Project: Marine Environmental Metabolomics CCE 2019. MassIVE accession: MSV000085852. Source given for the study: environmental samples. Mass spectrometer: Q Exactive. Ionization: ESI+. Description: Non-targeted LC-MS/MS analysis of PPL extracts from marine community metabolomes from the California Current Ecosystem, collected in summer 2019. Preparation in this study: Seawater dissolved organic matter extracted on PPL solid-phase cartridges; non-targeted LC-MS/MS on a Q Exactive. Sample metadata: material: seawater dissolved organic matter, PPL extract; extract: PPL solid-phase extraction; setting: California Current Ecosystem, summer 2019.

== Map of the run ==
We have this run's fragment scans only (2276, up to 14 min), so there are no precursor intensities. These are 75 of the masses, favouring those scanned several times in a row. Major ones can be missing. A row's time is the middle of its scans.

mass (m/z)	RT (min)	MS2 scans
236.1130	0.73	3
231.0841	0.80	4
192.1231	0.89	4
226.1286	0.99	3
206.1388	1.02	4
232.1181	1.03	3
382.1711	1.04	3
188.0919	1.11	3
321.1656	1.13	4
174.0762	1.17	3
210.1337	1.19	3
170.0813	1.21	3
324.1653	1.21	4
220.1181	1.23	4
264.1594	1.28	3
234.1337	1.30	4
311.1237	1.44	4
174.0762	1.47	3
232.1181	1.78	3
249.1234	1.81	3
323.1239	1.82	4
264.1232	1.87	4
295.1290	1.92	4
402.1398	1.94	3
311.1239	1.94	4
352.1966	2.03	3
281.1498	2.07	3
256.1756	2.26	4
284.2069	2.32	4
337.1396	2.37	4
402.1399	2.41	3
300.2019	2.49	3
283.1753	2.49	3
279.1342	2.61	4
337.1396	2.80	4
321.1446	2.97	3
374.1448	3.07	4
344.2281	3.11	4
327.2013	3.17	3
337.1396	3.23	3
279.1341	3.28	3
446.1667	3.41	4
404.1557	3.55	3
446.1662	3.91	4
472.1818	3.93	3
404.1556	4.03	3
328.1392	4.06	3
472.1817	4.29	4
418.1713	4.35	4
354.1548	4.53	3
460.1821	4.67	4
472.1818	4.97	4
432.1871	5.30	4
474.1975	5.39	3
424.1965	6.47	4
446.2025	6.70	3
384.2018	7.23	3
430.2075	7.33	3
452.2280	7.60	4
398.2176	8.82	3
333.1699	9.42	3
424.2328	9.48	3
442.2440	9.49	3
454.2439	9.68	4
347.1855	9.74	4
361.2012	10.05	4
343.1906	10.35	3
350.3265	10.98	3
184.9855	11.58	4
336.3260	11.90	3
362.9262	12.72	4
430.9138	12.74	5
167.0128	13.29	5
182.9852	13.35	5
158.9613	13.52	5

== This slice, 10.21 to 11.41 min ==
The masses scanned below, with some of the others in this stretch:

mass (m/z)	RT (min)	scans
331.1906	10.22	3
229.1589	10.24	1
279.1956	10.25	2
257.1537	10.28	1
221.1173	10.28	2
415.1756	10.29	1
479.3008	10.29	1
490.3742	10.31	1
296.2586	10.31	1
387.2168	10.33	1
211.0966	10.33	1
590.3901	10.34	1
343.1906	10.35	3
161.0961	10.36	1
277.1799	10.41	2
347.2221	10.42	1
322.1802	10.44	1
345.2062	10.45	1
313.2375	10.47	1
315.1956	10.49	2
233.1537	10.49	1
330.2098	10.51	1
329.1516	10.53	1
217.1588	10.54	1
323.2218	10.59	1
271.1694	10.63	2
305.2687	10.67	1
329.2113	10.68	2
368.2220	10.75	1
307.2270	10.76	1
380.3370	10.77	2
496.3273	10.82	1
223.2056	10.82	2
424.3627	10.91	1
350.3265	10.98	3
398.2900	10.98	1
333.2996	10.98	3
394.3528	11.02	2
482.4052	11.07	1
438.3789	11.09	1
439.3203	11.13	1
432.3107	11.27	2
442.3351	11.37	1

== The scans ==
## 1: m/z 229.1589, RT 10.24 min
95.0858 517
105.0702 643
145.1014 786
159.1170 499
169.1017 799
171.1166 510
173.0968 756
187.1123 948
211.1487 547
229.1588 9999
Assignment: Composition C16H21O+; not identified further. Confidence 1.00.
Peaks:
229.1588: C16H21O+ (precursor)
211.1487: C16H19+
187.1123: C13H15O+
173.0968: C12H13O+
171.1166: C13H15+
169.1017: C13H13+
159.1170: C12H15+
145.1014: C11H13+
105.0702: C8H9+
95.0858: C7H11+

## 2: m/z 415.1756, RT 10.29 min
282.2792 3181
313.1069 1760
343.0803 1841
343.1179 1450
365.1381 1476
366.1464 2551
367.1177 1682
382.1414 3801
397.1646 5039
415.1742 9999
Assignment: Composition C23H27O7+; not identified further. Confidence 0.91.
Peaks:
415.1742: C23H27O7+ (precursor)
397.1646: C23H25O6+
382.1414: C22H22O6+•
367.1177: C21H19O6+
366.1464: C22H22O5+•
343.1179: C19H19O6+
313.1069: C18H17O5+

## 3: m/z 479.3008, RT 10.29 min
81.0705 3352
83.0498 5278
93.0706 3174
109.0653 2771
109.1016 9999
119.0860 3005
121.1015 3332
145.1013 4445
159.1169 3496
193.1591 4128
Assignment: Composition C27H43O7+; not identified further. Confidence 1.00.
Peaks:
193.1591: C13H21O+
159.1169: C12H15+
145.1013: C11H13+
121.1015: C9H13+
119.0860: C9H11+
109.1016: C8H13+
109.0653: C7H9O+
93.0706: C7H9+
83.0498: C5H7O+
81.0705: C6H9+

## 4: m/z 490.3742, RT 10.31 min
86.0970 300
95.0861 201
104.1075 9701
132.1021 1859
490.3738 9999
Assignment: Composition C26H52NO7+; not identified further. Confidence 0.99.
Peaks:
490.3738: C26H52NO7+ (precursor)
132.1021: C6H14NO2+
104.1075: C5H14NO+

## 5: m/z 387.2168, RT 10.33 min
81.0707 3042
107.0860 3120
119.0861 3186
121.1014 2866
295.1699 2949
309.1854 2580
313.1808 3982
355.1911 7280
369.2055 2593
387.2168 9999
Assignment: Composition C23H31O5+; not identified further. Confidence 1.00.
Peaks:
387.2168: C23H31O5+ (precursor)
355.1911: C22H27O4+
313.1808: C20H25O3+
309.1854: C21H25O2+
295.1699: C20H23O2+
121.1014: C9H13+
119.0861: C9H11+
107.0860: C8H11+
81.0707: C6H9+

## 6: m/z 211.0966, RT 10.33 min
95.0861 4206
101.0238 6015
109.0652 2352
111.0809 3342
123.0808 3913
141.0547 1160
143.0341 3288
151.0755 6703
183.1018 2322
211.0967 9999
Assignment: Composition C11H15O4+; not identified further. Confidence 1.00.
Peaks:
211.0967: C11H15O4+ (precursor)
183.1018: C10H15O3+
151.0755: C9H11O2+
143.0341: C6H7O4+
141.0547: C7H9O3+
123.0808: C8H11O+
111.0809: C7H11O+
109.0652: C7H9O+
101.0238: C4H5O3+
95.0861: C7H11+

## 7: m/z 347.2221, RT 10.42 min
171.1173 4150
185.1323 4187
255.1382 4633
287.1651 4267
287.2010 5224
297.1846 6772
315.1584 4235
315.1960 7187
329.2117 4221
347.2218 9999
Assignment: Composition C21H31O4+; not identified further. Confidence 0.99.
Candidates for C21H30O4 [M+H]+, with the chance of each:
15% COC(=O)C1=CC23CC(C)CCC2C2(C)CCC(C(C)C)C(=O)C12O3
6% C=C1CC23CCC(C(=C)C)C(C)(CCC(=O)OC)C2CC1C(O)C3=O
79% something else
Peaks:
347.2218: C21H31O4+ (precursor)
329.2117: C21H29O3+
315.1960: C20H27O3+
287.2010: C19H27O2+
287.1651: C18H23O3+
185.1323: C14H17+
171.1173: C13H15+

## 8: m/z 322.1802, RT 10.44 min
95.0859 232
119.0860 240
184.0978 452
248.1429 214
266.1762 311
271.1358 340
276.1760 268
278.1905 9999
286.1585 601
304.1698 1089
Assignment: C21H24NO2+; most likely C21H23NO2 as [M+H]+. No structure assigned. Confidence 0.94.
Peaks:
304.1698: C21H22NO+
278.1905: C20H24N+

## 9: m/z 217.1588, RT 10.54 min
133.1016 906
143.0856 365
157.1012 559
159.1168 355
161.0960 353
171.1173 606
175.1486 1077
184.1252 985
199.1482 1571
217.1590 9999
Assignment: Composition C15H21O+; not identified further. Confidence 1.00.
Peaks:
217.1590: C15H21O+ (precursor)
199.1482: C15H19+
184.1252: C14H16+•
175.1486: C13H19+
171.1173: C13H15+
161.0960: C11H13O+
159.1168: C12H15+
157.1012: C12H13+
143.0856: C11H11+
133.1016: C10H13+

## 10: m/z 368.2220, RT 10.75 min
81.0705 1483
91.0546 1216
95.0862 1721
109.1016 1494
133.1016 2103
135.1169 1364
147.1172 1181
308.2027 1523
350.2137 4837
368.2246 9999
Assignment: Best ion formula, uncertain: C23H30NO3+. Confidence 0.89.
Peaks:
368.2246: C23H30NO3+ (precursor)
350.2137: C23H28NO2+
308.2027: C21H26NO+
147.1172: C11H15+
135.1169: C10H15+
133.1016: C10H13+
109.1016: C8H13+
95.0862: C7H11+
91.0546: C7H7+
81.0705: C6H9+

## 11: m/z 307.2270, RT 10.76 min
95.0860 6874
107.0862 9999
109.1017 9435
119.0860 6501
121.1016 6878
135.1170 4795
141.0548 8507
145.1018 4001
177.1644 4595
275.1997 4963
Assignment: Composition C19H31O3+; not identified further. Confidence 1.00.
Peaks:
177.1644: C13H21+
145.1018: C11H13+
141.0548: C7H9O3+
135.1170: C10H15+
121.1016: C9H13+
119.0860: C9H11+
109.1017: C8H13+
107.0862: C8H11+
95.0860: C7H11+

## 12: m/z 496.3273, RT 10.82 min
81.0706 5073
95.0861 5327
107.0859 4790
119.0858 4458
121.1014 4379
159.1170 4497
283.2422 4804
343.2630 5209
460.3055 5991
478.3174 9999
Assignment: Composition C27H46NO7+; not identified further. Confidence 0.98.
Peaks:
478.3174: C27H44NO6+
343.2630: C23H35O2+
283.2422: C21H31+
159.1170: C12H15+
121.1014: C9H13+
119.0858: C9H11+
107.0859: C8H11+
95.0861: C7H11+
81.0706: C6H9+

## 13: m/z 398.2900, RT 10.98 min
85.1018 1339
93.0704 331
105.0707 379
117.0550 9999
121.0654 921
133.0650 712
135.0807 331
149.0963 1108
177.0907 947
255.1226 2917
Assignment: C22H40NO5+; most likely C22H36O5 as [M+NH4]+. No structure assigned. Confidence 0.99. Class: Phenol ethers.
Peaks:
255.1226: C13H19O5+
177.0907: C11H13O2+
149.0963: C10H13O+
133.0650: C9H9O+
121.0654: C8H9O+
117.0550: C5H9O3+
85.1018: C6H13+

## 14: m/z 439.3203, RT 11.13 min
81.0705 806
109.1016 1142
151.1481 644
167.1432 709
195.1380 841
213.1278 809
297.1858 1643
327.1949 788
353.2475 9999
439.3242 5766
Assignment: Composition C29H43O3+; not identified further. Confidence 0.97.
Peaks:
439.3242: C29H43O3+ (precursor)
353.2475: C24H33O2+
297.1858: C20H25O2+
213.1278: C15H17O+
195.1380: C12H19O2+
167.1432: C11H19O+
151.1481: C11H19+
109.1016: C8H13+
81.0705: C6H9+

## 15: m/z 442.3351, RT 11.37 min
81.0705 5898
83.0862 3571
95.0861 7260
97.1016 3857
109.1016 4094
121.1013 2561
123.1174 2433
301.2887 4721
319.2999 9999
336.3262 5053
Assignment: Formula only (level 4): C25H47NO3S, [M+H]+.
Peaks:
336.3262: C22H42NO+
319.2999: C22H39O+
123.1174: C9H15+
121.1013: C9H13+
109.1016: C8H13+
97.1016: C7H13+
95.0861: C7H11+
83.0862: C6H11+
81.0705: C6H9+

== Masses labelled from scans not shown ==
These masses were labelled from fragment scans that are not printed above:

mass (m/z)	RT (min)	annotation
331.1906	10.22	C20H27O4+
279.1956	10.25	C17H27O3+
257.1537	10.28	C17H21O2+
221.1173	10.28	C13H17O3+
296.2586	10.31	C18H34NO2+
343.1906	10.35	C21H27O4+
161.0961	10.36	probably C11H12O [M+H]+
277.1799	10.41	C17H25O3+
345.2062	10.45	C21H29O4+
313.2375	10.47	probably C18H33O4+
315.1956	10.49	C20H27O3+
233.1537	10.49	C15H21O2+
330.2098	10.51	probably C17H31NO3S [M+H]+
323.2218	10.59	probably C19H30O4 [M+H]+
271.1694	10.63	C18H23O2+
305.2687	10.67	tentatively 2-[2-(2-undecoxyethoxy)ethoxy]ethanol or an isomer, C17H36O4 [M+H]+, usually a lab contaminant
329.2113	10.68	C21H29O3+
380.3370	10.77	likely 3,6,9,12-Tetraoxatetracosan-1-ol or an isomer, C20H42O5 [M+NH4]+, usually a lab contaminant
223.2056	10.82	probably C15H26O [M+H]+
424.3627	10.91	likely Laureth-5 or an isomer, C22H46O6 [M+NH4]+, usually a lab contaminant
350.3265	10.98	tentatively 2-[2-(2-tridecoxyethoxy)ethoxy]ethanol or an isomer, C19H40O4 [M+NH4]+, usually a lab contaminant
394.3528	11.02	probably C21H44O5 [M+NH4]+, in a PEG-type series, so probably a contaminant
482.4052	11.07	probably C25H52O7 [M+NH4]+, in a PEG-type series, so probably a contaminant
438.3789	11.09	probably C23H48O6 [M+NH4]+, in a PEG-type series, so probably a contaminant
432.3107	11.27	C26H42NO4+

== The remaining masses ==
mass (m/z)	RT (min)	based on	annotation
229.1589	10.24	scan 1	C16H21O+
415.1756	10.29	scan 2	C23H27O7+
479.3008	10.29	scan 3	C27H43O7+
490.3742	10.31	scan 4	C26H52NO7+
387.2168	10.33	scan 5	C23H31O5+
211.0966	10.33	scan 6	C11H15O4+
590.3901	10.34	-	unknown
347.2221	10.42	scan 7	C21H31O4+
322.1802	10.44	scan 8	probably C21H23NO2 [M+H]+
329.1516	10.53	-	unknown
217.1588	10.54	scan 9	C15H21O+
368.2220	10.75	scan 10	tentatively C23H30NO3+
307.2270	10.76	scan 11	C19H31O3+
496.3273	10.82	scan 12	C27H46NO7+
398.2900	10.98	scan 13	probably C22H36O5 [M+NH4]+
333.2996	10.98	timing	probably [M+H]+ of the molecule that gives 350.3265 (tentatively 2-[2-(2-tridecoxyethoxy)ethoxy]ethanol or an isomer), usually a lab contaminant
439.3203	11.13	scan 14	C29H43O3+
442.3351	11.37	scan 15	probably C25H47NO3S [M+H]+

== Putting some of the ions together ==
- At 10.98 min, 2 masses probably come from one molecule, tentatively 2-[2-(2-tridecoxyethoxy)ethoxy]ethanol or an isomer (C19H40O4), usually a lab contaminant: 350.3265 [M+NH4]+ and 333.2996 [M+H]+.